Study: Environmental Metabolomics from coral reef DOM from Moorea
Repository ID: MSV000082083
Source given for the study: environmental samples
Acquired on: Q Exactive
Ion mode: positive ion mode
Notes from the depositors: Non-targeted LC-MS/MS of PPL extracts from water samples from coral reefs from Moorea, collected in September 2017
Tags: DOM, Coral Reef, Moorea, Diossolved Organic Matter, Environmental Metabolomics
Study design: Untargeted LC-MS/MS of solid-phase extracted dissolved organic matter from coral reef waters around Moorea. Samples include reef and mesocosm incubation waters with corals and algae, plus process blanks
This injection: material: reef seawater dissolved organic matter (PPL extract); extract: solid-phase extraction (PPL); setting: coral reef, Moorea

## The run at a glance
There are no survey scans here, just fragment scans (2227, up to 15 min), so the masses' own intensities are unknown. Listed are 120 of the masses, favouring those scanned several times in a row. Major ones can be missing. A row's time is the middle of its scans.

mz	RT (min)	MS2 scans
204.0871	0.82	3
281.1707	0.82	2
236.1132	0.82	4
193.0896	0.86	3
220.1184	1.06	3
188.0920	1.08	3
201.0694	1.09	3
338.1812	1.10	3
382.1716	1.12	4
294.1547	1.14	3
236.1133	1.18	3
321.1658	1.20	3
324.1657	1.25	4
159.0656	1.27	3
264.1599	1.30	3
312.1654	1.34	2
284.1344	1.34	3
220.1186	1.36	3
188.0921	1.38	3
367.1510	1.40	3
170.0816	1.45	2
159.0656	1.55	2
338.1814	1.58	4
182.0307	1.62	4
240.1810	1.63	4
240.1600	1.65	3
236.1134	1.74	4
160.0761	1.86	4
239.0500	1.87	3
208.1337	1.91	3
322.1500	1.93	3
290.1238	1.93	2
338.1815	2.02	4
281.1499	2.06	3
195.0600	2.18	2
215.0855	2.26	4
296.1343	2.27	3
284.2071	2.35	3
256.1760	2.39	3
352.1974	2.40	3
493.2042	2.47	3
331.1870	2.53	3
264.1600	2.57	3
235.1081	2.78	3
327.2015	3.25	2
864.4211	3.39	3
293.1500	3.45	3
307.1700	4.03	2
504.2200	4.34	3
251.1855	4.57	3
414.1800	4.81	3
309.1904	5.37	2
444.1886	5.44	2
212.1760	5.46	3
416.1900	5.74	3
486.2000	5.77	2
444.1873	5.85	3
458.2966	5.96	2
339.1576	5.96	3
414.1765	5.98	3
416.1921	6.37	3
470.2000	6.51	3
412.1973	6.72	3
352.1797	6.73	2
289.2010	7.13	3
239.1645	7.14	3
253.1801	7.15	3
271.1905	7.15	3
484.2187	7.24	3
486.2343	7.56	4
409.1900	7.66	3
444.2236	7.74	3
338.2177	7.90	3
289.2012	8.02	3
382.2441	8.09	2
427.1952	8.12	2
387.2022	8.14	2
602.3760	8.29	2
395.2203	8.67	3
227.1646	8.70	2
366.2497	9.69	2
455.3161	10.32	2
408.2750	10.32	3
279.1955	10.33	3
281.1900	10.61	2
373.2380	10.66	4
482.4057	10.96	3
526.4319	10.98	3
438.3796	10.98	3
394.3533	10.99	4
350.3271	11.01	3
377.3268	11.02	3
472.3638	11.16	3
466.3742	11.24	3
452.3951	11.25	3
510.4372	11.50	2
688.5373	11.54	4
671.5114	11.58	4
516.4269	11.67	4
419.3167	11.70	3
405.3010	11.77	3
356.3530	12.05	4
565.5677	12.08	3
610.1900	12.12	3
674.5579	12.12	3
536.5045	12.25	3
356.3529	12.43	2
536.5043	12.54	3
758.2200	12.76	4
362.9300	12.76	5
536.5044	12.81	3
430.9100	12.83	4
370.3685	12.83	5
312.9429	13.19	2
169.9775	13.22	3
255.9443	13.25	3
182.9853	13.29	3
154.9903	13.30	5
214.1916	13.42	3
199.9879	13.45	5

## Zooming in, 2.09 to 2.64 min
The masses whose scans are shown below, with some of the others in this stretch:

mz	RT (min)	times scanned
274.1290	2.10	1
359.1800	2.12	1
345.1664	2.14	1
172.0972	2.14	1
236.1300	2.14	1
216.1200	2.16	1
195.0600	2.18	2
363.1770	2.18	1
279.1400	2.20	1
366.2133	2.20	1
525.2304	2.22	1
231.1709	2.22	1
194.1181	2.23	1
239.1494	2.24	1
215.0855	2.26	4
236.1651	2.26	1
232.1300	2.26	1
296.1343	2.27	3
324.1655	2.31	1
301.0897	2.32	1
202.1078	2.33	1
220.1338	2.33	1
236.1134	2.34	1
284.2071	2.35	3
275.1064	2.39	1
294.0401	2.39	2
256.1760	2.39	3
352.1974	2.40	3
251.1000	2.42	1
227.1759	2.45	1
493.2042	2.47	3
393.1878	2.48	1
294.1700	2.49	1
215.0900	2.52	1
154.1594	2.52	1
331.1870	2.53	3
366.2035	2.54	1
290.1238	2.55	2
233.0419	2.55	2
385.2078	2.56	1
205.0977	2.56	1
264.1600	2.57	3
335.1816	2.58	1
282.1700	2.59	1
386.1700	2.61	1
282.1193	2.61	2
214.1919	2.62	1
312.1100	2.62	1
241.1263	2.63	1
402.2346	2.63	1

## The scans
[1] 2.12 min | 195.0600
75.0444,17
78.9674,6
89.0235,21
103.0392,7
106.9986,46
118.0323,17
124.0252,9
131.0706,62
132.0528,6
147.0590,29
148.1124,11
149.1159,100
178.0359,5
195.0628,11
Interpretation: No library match. No confident formula. Low-mass fragments fit 89.0235 C3H5O3+.

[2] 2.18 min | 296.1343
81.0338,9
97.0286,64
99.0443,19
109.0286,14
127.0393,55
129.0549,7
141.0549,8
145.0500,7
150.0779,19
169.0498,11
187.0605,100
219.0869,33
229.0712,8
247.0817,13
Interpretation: C11H22NO8+; most likely C11H18O8 as [M+NH4]+. No structure assigned.
Annotated peaks: m/z 247.0817 C10H15O7+; m/z 229.0712 C10H13O6+; m/z 219.0869 C9H15O6+ loss of C2H7NO2; m/z 187.0605 C8H11O5+; m/z 169.0498 C8H9O4+; m/z 145.0500 C6H9O4+; m/z 141.0549 C7H9O3+; m/z 129.0549 C6H9O3+; m/z 127.0393 C6H7O3+; m/z 109.0286 C6H5O2+; m/z 99.0443 C5H7O2+; m/z 97.0286 C5H5O2+; m/z 81.0338 C5H5O+

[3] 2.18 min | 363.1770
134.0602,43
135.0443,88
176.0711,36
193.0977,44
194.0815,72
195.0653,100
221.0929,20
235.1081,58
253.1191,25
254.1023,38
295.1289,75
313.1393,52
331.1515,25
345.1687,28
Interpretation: C15H27N2O8+; most likely C15H26N2O8 as [M+H]+. No structure assigned. Class: Organooxygen compounds.
Annotated peaks: m/z 313.1393 C14H21N2O6+; m/z 295.1289 C14H19N2O5+; m/z 254.1023 C12H16NO5+; m/z 253.1191 C12H17N2O4+; m/z 235.1081 C12H15N2O3+; m/z 195.0653 C10H11O4+; m/z 194.0815 C10H12NO3+; m/z 193.0977 C10H13N2O2+; m/z 176.0711 C10H10NO2+; m/z 135.0443 C8H7O2+; m/z 134.0602 C8H8NO+
Structure candidates for C15H26N2O8 [M+H]+, most likely first: 0.14 COC(=O)C1(OC)CC(O)C(NC(C)=O)C(C(NC(C)=O)C(C)O)O1 (in silico); 0.86 not listed

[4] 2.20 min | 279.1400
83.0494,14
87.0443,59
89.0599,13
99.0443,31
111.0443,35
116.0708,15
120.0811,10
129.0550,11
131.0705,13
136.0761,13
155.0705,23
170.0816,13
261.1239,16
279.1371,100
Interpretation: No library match. No confident formula. Low-mass fragments fit 111.0443 C6H7O2+, 99.0443 C5H7O2+, 89.0599 C4H9O2+, 87.0443 C4H7O2+, 83.0494 C5H7O+.

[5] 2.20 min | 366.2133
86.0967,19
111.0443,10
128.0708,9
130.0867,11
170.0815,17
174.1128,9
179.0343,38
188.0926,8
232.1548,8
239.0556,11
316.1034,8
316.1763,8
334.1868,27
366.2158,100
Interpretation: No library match. No confident formula. Neutral losses: CH4O to 334.1868. Low-mass fragments fit 174.1128 C8H16NO3+, 130.0867 C6H12NO2+, 128.0708 C6H10NO2+, 111.0443 C6H7O2+, 86.0967 C5H12N+.

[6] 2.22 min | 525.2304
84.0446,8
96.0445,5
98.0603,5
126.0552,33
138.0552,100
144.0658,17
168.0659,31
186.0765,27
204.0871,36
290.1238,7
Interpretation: C21H37N2O13+; most likely C21H36N2O13 as [M+H]+. No structure assigned. Class: Organooxygen compounds.
Annotated peaks: m/z 290.1238 C12H20NO7+; m/z 204.0871 C8H14NO5+; m/z 186.0765 C8H12NO4+; m/z 168.0659 C8H10NO3+; m/z 144.0658 C6H10NO3+; m/z 138.0552 C7H8NO2+; m/z 126.0552 C6H8NO2+; m/z 98.0603 C5H8NO+; m/z 96.0445 C5H6NO+; m/z 84.0446 C4H6NO+

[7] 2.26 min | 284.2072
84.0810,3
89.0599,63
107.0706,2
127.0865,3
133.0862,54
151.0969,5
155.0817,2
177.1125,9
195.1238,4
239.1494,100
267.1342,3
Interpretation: [M+NH4]+ of C12H26O6; best candidate, uncertain: 3,6,9,12,15-Pentaoxaheptadecan-1-ol, CCOCCOCCOCCOCCOCCO.
Annotated peaks: m/z 239.1494 C10H23O6+ loss of C2H7N; m/z 195.1238 C8H19O5+ loss of C4H11NO; m/z 151.0969 C6H15O4+; m/z 133.0862 C6H13O3+; m/z 89.0599 C4H9O2+
Structure candidates for C12H26O6 [M+NH4]+, most likely first: 0.54 3,6,9,12,15-Pentaoxaheptadecan-1-ol, CCOCCOCCOCCOCCOCCO; 0.46 not listed

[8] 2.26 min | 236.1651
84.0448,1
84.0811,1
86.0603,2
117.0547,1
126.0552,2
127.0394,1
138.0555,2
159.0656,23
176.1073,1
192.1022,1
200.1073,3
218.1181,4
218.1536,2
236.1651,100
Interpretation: Ion formula probably C14H22NO2+.

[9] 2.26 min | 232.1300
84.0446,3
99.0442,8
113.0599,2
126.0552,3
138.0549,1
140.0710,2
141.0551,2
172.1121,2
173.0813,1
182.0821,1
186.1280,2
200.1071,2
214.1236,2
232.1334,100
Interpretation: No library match. Candidate ion formulas, none certain: C9H18N3O4+, score 0.32. Low-mass fragments fit 173.0813 C8H13O4+, 141.0551 C7H9O3+, 140.0710 C7H10NO2+, 138.0549 C7H8NO2+, 126.0552 C6H8NO2+, 113.0599 C6H9O2+, 99.0442 C5H7O2+, 84.0446 C4H6NO+.

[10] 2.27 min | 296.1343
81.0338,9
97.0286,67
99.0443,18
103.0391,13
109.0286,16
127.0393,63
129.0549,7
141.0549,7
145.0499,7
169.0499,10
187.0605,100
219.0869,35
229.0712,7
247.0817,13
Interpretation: C11H22NO8+; most likely C11H18O8 as [M+NH4]+. No structure assigned.
Annotated peaks: m/z 247.0817 C10H15O7+; m/z 229.0712 C10H13O6+; m/z 219.0869 C9H15O6+ loss of C2H7NO2; m/z 187.0605 C8H11O5+; m/z 169.0499 C8H9O4+; m/z 145.0499 C6H9O4+; m/z 141.0549 C7H9O3+; m/z 129.0549 C6H9O3+; m/z 127.0393 C6H7O3+; m/z 109.0286 C6H5O2+; m/z 103.0391 C4H7O3+; m/z 99.0443 C5H7O2+; m/z 97.0286 C5H5O2+; m/z 81.0338 C5H5O+

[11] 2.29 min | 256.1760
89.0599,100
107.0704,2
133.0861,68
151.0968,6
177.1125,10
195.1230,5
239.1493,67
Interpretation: Best structure, with high confidence: pentaethylene glycol, OCCOCCOCCOCCOCCO (C10H22O6, [M+NH4]+). Class: Organooxygen compounds.
Annotated peaks: m/z 239.1493 C10H23O6+ loss of NH3; m/z 195.1230 C8H19O5+ loss of C2H7NO; m/z 177.1125 C8H17O4+; m/z 151.0968 C6H15O4+; m/z 133.0861 C6H13O3+; m/z 89.0599 C4H9O2+
Structure candidates for C10H22O6 [M+NH4]+, most likely first: 0.91 pentaethylene glycol, OCCOCCOCCOCCOCCO; 0.09 not listed

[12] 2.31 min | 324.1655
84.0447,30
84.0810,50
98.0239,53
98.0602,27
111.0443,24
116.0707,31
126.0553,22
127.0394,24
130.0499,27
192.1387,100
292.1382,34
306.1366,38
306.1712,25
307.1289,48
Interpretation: Ion formula probably C13H26NO8+. Another ion of the same compound would help confirm this.
Annotated peaks: m/z 192.1387 C12H18NO+; m/z 130.0499 C5H8NO3+; m/z 127.0394 C6H7O3+; m/z 126.0553 C6H8NO2+; m/z 116.0707 C5H10NO2+; m/z 111.0443 C6H7O2+; m/z 98.0602 C5H8NO+; m/z 98.0239 C4H4NO2+; m/z 84.0810 C5H10N+; m/z 84.0447 C4H6NO+

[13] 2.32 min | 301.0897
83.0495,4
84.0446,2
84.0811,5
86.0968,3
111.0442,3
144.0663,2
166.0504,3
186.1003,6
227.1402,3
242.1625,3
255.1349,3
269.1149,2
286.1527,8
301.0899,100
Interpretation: Appears at about the same time as scan 2, and the two masses fit one molecule, C11H18O8, as [M+NH4]+ there and [M+Na]+ here. From this scan alone: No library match. No confident formula. Low-mass fragments fit 111.0442 C6H7O2+, 86.0968 C5H12N+, 84.0811 C5H10N+, 84.0446 C4H6NO+, 83.0495 C5H7O+.

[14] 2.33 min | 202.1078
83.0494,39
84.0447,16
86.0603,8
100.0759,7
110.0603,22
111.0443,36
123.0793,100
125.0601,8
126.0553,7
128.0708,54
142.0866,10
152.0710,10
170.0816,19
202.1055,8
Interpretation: Composition C9H16NO4+; not identified further.
Annotated peaks: m/z 202.1055 C9H16NO4+ precursor; m/z 170.0816 C8H12NO3+ loss of CH4O; m/z 152.0710 C8H10NO2+; m/z 142.0866 C7H12NO2+ loss of C2H4O2; m/z 128.0708 C6H10NO2+ loss of C3H6O2; m/z 126.0553 C6H8NO2+ loss of C3H8O2; m/z 125.0601 C7H9O2+ loss of C2H7NO2; m/z 111.0443 C6H7O2+ loss of C3H9NO2; m/z 110.0603 C6H8NO+ loss of C3H8O3; m/z 100.0759 C5H10NO+; m/z 86.0603 C4H8NO+; m/z 84.0447 C4H6NO+; m/z 83.0494 C5H7O+

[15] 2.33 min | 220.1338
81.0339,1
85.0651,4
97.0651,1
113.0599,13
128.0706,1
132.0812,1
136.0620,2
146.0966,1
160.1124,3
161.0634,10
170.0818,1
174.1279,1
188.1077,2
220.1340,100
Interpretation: C13H18NO2+; most likely C13H17NO2 as [M+H]+. No structure assigned.
Annotated peaks: m/z 220.1340 C13H18NO2+ precursor; m/z 188.1077 C12H14NO+ loss of CH4O; m/z 174.1279 C12H16N+ loss of CH2O2; m/z 160.1124 C11H14N+ loss of C2H4O2; m/z 146.0966 C10H12N+ loss of C3H6O2; m/z 132.0812 C9H10N+ loss of C4H8O2; m/z 128.0706 C6H10NO2+ loss of C7H8; m/z 113.0599 C6H9O2+; m/z 97.0651 C6H9O+; m/z 85.0651 C5H9O+; m/z 81.0339 C5H5O+
Structure candidates for C13H17NO2 [M+H]+, most likely first: 0.10 N-benzyl-5-oxohexanamide, CC(=O)CCCC(=O)NCc1ccccc1; 0.06 N-(4-methylphenyl)-5-oxohexanamide, CC(=O)CCCC(=O)Nc1ccc(C)cc1; 0.84 not listed

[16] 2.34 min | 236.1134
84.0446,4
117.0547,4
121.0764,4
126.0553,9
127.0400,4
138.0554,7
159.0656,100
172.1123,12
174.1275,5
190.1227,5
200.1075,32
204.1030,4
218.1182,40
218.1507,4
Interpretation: [M+NH4]+ of C9H14O6, probably triacetin, CC(=O)OCC(COC(C)=O)OC(C)=O.
Annotated peaks: m/z 159.0656 C7H11O4+ loss of C2H7NO2; m/z 127.0400 C6H7O3+; m/z 117.0547 C5H9O3+
Structure candidates for C9H14O6 [M+NH4]+, most likely first: 0.78 triacetin, CC(=O)OCC(COC(C)=O)OC(C)=O; 0.04 1,1-diacetyloxypropan-2-yl acetate, CC(=O)OC(C)C(OC(C)=O)OC(C)=O; 0.18 not listed

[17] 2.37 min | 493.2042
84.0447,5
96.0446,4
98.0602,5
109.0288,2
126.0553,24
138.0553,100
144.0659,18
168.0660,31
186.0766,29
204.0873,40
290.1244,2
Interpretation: Composition C20H33N2O12+; not identified further. Class: Organooxygen compounds.
Annotated peaks: m/z 204.0873 C8H14NO5+; m/z 186.0766 C8H12NO4+; m/z 168.0660 C8H10NO3+; m/z 144.0659 C6H10NO3+; m/z 138.0553 C7H8NO2+; m/z 126.0553 C6H8NO2+; m/z 98.0602 C5H8NO+; m/z 96.0446 C5H6NO+; m/z 84.0447 C4H6NO+

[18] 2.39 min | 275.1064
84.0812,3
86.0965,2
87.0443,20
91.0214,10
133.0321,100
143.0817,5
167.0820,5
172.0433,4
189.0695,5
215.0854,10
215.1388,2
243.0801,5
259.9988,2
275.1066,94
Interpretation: Composition C11H19N2O4S+; not identified further. Class: Carboxylic acids and derivatives.
Annotated peaks: m/z 275.1066 C11H19N2O4S+ precursor; m/z 243.0801 C10H15N2O3S+ loss of CH4O; m/z 215.0854 C9H15N2O2S+ loss of C2H4O2; m/z 189.0695 C7H13N2O2S+ loss of C4H6O2; m/z 167.0820 C8H11N2O2+; m/z 143.0817 C6H11N2O2+; m/z 133.0321 C5H9O2S+; m/z 91.0214 C3H7OS+; m/z 87.0443 C4H7O2+

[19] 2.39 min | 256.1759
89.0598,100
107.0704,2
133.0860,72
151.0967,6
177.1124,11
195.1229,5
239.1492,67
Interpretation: Best structure, with high confidence: pentaethylene glycol, OCCOCCOCCOCCOCCO (C10H22O6, [M+NH4]+). Class: Organooxygen compounds.
Annotated peaks: m/z 239.1492 C10H23O6+ loss of NH3; m/z 195.1229 C8H19O5+ loss of C2H7NO; m/z 177.1124 C8H17O4+; m/z 151.0967 C6H15O4+; m/z 133.0860 C6H13O3+; m/z 89.0598 C4H9O2+
Structure candidates for C10H22O6 [M+NH4]+, most likely first: 0.91 pentaethylene glycol, OCCOCCOCCOCCOCCO; 0.09 not listed

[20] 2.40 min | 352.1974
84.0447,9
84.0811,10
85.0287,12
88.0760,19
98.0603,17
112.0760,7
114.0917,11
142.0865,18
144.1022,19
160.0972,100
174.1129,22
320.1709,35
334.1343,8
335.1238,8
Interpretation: C15H30NO8+; most likely C15H29NO8 as [M+H]+. No structure assigned. Class: Organooxygen compounds.
Annotated peaks: m/z 320.1709 C14H26NO7+ loss of CH4O; m/z 174.1129 C8H16NO3+; m/z 160.0972 C7H14NO3+; m/z 144.1022 C7H14NO2+; m/z 142.0865 C7H12NO2+; m/z 114.0917 C6H12NO+; m/z 112.0760 C6H10NO+; m/z 98.0603 C5H8NO+; m/z 88.0760 C4H10NO+; m/z 85.0287 C4H5O2+; m/z 84.0811 C5H10N+; m/z 84.0447 C4H6NO+

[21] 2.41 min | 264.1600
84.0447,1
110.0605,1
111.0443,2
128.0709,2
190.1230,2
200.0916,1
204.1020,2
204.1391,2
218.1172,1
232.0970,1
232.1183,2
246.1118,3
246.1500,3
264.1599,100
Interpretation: Composition C15H22NO3+; not identified further.
Annotated peaks: m/z 264.1599 C15H22NO3+ precursor; m/z 246.1500 C15H20NO2+ loss of H2O; m/z 218.1172 C13H16NO2+ loss of C2H6O; m/z 204.1391 C13H18NO+ loss of C2H4O2; m/z 204.1020 C12H14NO2+ loss of C3H8O; m/z 190.1230 C12H16NO+ loss of C3H6O2; m/z 128.0709 C6H10NO2+; m/z 111.0443 C6H7O2+; m/z 110.0605 C6H8NO+; m/z 84.0447 C4H6NO+

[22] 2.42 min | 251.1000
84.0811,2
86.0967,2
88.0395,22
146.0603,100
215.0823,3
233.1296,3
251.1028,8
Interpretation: C12H15N2O4+; most likely C12H14N2O4 as [M+H]+. No structure assigned.
Annotated peaks: m/z 251.1028 C12H15N2O4+ precursor; m/z 146.0603 C9H8NO+; m/z 88.0395 C3H6NO2+
Structure candidates for C12H14N2O4 [M+H]+, most likely first: 0.13 2-acetamido-4-(2-aminophenyl)-4-oxobutanoic acid, CC(=O)NC(CC(=O)c1ccccc1N)C(=O)O; 0.87 not listed

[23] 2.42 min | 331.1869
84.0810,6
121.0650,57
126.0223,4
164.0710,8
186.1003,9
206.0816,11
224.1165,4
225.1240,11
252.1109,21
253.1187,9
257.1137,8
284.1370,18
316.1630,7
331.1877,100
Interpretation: C15H27N2O6+; most likely C15H26N2O6 as [M+H]+. No structure assigned. This scan alone may not settle the call.
Annotated peaks: m/z 331.1877 C15H27N2O6+ precursor; m/z 316.1630 C14H24N2O6+•; m/z 284.1370 C13H20N2O5+•; m/z 257.1137 C11H17N2O5+ loss of C4H10O; m/z 253.1187 C12H17N2O4+; m/z 252.1109 C12H16N2O4+•; m/z 225.1240 C11H17N2O3+; m/z 164.0710 C9H10NO2+; m/z 121.0650 C8H9O+; m/z 84.0810 C5H10N+

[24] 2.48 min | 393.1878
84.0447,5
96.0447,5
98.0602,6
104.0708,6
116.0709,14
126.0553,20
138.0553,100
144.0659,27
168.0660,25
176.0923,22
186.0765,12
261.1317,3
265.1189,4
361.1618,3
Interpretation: C16H29N2O9+; most likely C16H28N2O9 as [M+H]+. No structure assigned.
Annotated peaks: m/z 265.1189 C13H17N2O4+; m/z 186.0765 C8H12NO4+; m/z 176.0923 C7H14NO4+; m/z 168.0660 C8H10NO3+; m/z 144.0659 C6H10NO3+; m/z 138.0553 C7H8NO2+; m/z 126.0553 C6H8NO2+; m/z 116.0709 C5H10NO2+; m/z 104.0708 C4H10NO2+; m/z 98.0602 C5H8NO+; m/z 96.0447 C5H6NO+; m/z 84.0447 C4H6NO+

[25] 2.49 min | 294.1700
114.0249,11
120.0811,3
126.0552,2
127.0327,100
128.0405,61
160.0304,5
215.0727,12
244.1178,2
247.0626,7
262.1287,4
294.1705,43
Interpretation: Composition C16H24NO4+; not identified further. This scan alone may not settle the call. Much of the strong signal is not assigned to this ion.

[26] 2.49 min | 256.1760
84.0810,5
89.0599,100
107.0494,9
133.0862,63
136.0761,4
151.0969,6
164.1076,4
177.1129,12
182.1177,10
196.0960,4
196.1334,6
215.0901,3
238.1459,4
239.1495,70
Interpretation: [M+NH4]+ of C10H22O6, probably pentaethylene glycol, OCCOCCOCCOCCOCCO.
Annotated peaks: m/z 239.1495 C10H23O6+ loss of NH3; m/z 177.1129 C8H17O4+; m/z 151.0969 C6H15O4+; m/z 133.0862 C6H13O3+; m/z 107.0494 C7H7O+; m/z 89.0599 C4H9O2+
Structure candidates for C10H22O6 [M+NH4]+, most likely first: 0.89 pentaethylene glycol, OCCOCCOCCOCCOCCO; 0.11 not listed

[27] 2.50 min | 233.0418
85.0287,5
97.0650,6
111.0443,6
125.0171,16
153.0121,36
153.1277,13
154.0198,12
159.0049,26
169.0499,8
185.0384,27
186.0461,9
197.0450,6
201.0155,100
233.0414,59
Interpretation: C8H13N2O2S2+; most likely C8H12N2O2S2 as [M+H]+. No structure assigned.
Annotated peaks: m/z 233.0414 C8H13N2O2S2+ precursor; m/z 201.0155 C7H9N2OS2+ loss of CH4O; m/z 185.0384 C7H9N2O2S+ loss of CH4S; m/z 159.0049 C5H7N2S2+ loss of C3H6O2; m/z 154.0198 C6H6N2OS+•; m/z 153.0121 C6H5N2OS+; m/z 125.0171 C5H5N2S+; m/z 111.0443 C6H7O2+; m/z 97.0650 C6H9O+; m/z 85.0287 C4H5O2+

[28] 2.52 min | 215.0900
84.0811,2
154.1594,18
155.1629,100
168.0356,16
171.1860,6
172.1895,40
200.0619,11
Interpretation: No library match. No confident formula.

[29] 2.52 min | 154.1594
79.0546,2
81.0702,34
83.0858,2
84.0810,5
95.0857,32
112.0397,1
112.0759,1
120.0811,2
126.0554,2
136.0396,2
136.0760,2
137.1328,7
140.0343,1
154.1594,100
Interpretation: C10H20N+; most likely C10H19N as [M+H]+. No structure assigned.
Annotated peaks: m/z 154.1594 C10H20N+ precursor; m/z 137.1328 C10H17+ loss of NH3; m/z 95.0857 C7H11+ loss of C3H9N; m/z 84.0810 C5H10N+ loss of C5H10; m/z 83.0858 C6H11+ loss of C4H9N; m/z 81.0702 C6H9+ loss of C4H11N; m/z 79.0546 C6H7+

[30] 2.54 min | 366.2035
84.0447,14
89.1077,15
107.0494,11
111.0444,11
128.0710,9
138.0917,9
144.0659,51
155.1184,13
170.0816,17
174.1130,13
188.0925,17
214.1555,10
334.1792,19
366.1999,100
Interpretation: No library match. No confident formula. Low-mass fragments fit 174.1130 C8H16NO3+, 170.0816 C8H12NO3+, 155.1184 C8H15N2O+, 144.0659 C6H10NO3+, 138.0917 C8H12NO+, 128.0710 C6H10NO2+, 111.0444 C6H7O2+, 107.0494 C7H7O+, 89.1077 C4H13N2+, 84.0447 C4H6NO+.

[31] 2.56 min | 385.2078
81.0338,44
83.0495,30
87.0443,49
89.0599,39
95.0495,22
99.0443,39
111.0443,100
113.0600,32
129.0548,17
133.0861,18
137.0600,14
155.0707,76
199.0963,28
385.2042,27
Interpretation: C16H33O10+; most likely C16H32O10 as [M+H]+. No structure assigned.
Annotated peaks: m/z 385.2042 C16H33O10+ precursor; m/z 199.0963 C10H15O4+; m/z 155.0707 C8H11O3+; m/z 137.0600 C8H9O2+; m/z 133.0861 C6H13O3+; m/z 129.0548 C6H9O3+; m/z 113.0600 C6H9O2+; m/z 111.0443 C6H7O2+; m/z 99.0443 C5H7O2+; m/z 95.0495 C6H7O+; m/z 89.0599 C4H9O2+; m/z 87.0443 C4H7O2+; m/z 83.0495 C5H7O+; m/z 81.0338 C5H5O+

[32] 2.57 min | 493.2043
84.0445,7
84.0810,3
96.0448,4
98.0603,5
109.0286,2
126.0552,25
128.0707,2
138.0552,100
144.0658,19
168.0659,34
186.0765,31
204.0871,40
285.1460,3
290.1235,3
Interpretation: C20H33N2O12+; most likely C20H32N2O12 as [M+H]+. No structure assigned. Class: Organooxygen compounds.
Annotated peaks: m/z 204.0871 C8H14NO5+; m/z 186.0765 C8H12NO4+; m/z 168.0659 C8H10NO3+; m/z 144.0658 C6H10NO3+; m/z 138.0552 C7H8NO2+; m/z 126.0552 C6H8NO2+; m/z 98.0603 C5H8NO+; m/z 96.0448 C5H6NO+; m/z 84.0445 C4H6NO+

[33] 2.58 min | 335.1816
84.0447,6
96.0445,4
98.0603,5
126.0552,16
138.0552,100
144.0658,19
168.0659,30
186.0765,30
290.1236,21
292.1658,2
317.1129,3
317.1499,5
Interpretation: Ion formula probably C14H27N2O7+. Class: Organooxygen compounds.
Annotated peaks: m/z 290.1236 C12H20NO7+ loss of C2H7N; m/z 186.0765 C8H12NO4+; m/z 168.0659 C8H10NO3+; m/z 144.0658 C6H10NO3+; m/z 138.0552 C7H8NO2+; m/z 126.0552 C6H8NO2+; m/z 98.0603 C5H8NO+; m/z 96.0445 C5H6NO+; m/z 84.0447 C4H6NO+

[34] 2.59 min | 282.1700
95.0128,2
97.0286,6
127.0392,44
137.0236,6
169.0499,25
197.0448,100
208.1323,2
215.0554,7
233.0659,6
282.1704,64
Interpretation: Composition C15H24NO4+; not identified further.

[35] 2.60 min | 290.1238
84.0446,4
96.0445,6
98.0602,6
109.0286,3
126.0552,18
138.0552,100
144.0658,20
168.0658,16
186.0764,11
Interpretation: Composition C12H20NO7+; not identified further.
Annotated peaks: m/z 186.0764 C8H12NO4+; m/z 168.0658 C8H10NO3+; m/z 144.0658 C6H10NO3+; m/z 138.0552 C7H8NO2+; m/z 126.0552 C6H8NO2+; m/z 98.0602 C5H8NO+; m/z 96.0445 C5H6NO+; m/z 84.0446 C4H6NO+

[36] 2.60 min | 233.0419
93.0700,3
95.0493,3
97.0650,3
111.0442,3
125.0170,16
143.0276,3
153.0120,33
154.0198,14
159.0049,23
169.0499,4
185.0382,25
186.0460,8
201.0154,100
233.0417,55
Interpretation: C8H13N2O2S2+; most likely C8H12N2O2S2 as [M+H]+. No structure assigned.
Annotated peaks: m/z 233.0417 C8H13N2O2S2+ precursor; m/z 201.0154 C7H9N2OS2+ loss of CH4O; m/z 185.0382 C7H9N2O2S+ loss of CH4S; m/z 159.0049 C5H7N2S2+ loss of C3H6O2; m/z 154.0198 C6H6N2OS+•; m/z 153.0120 C6H5N2OS+; m/z 125.0170 C5H5N2S+

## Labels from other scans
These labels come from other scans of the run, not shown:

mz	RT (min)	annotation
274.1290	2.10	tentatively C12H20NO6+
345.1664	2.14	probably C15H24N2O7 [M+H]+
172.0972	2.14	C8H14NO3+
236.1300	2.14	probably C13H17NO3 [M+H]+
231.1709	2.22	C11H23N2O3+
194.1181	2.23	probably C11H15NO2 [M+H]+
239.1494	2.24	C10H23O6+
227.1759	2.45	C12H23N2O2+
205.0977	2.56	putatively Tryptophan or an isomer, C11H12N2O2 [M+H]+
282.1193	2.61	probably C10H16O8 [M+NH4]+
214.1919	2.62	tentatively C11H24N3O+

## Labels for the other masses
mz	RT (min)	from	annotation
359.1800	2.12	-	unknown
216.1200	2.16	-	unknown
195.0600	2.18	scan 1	unknown
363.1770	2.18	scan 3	probably C15H26N2O8 [M+H]+
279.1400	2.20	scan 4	unknown
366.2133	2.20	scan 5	unknown
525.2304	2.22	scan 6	probably C21H36N2O13 [M+H]+
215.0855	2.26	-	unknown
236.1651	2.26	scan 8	tentatively C14H22NO2+
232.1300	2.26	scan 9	unknown
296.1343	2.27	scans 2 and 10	probably C11H18O8 [M+NH4]+
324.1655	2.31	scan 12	tentatively C13H26NO8+
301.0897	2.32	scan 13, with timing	probably [M+Na]+ of the molecule that gives 296.1343 (C11H18O8)
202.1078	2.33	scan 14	C9H16NO4+
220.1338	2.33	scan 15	probably C13H17NO2 [M+H]+
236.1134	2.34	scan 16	likely triacetin, C9H14O6 [M+NH4]+
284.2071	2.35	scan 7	tentatively 3,6,9,12,15-Pentaoxaheptadecan-1-ol, C12H26O6 [M+NH4]+, usually a lab contaminant
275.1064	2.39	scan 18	C11H19N2O4S+
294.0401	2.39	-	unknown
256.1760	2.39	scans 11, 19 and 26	pentaethylene glycol, C10H22O6 [M+NH4]+, usually a lab contaminant
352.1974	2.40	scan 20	probably C15H29NO8 [M+H]+
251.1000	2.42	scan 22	probably C12H14N2O4 [M+H]+
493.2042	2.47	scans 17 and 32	probably C20H32N2O12 [M+H]+
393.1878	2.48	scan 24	probably C16H28N2O9 [M+H]+
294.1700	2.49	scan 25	probably C16H24NO4+ (the spectrum may be mixed)
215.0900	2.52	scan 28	unknown
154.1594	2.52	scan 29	probably C10H19N [M+H]+
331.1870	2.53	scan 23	probably C15H26N2O6 [M+H]+
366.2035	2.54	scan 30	unknown
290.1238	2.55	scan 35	C12H20NO7+
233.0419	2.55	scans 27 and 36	probably C8H12N2O2S2 [M+H]+
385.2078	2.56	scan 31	probably C16H32O10 [M+H]+
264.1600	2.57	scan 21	C15H22NO3+
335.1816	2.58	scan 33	tentatively C14H27N2O7+
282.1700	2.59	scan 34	probably C15H24NO4+
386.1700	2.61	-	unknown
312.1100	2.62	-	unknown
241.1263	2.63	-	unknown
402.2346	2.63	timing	probably [M+NH4]+ of the molecule that gives 385.2078 (C16H32O10)

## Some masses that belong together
- At 2.27 min, 2 masses probably come from one molecule, C11H18O8: 296.1343 [M+NH4]+ and 301.0897 [M+Na]+.
- At 2.56 min, 2 masses probably come from one molecule, C16H32O10: 385.2078 [M+H]+ and 402.2346 [M+NH4]+.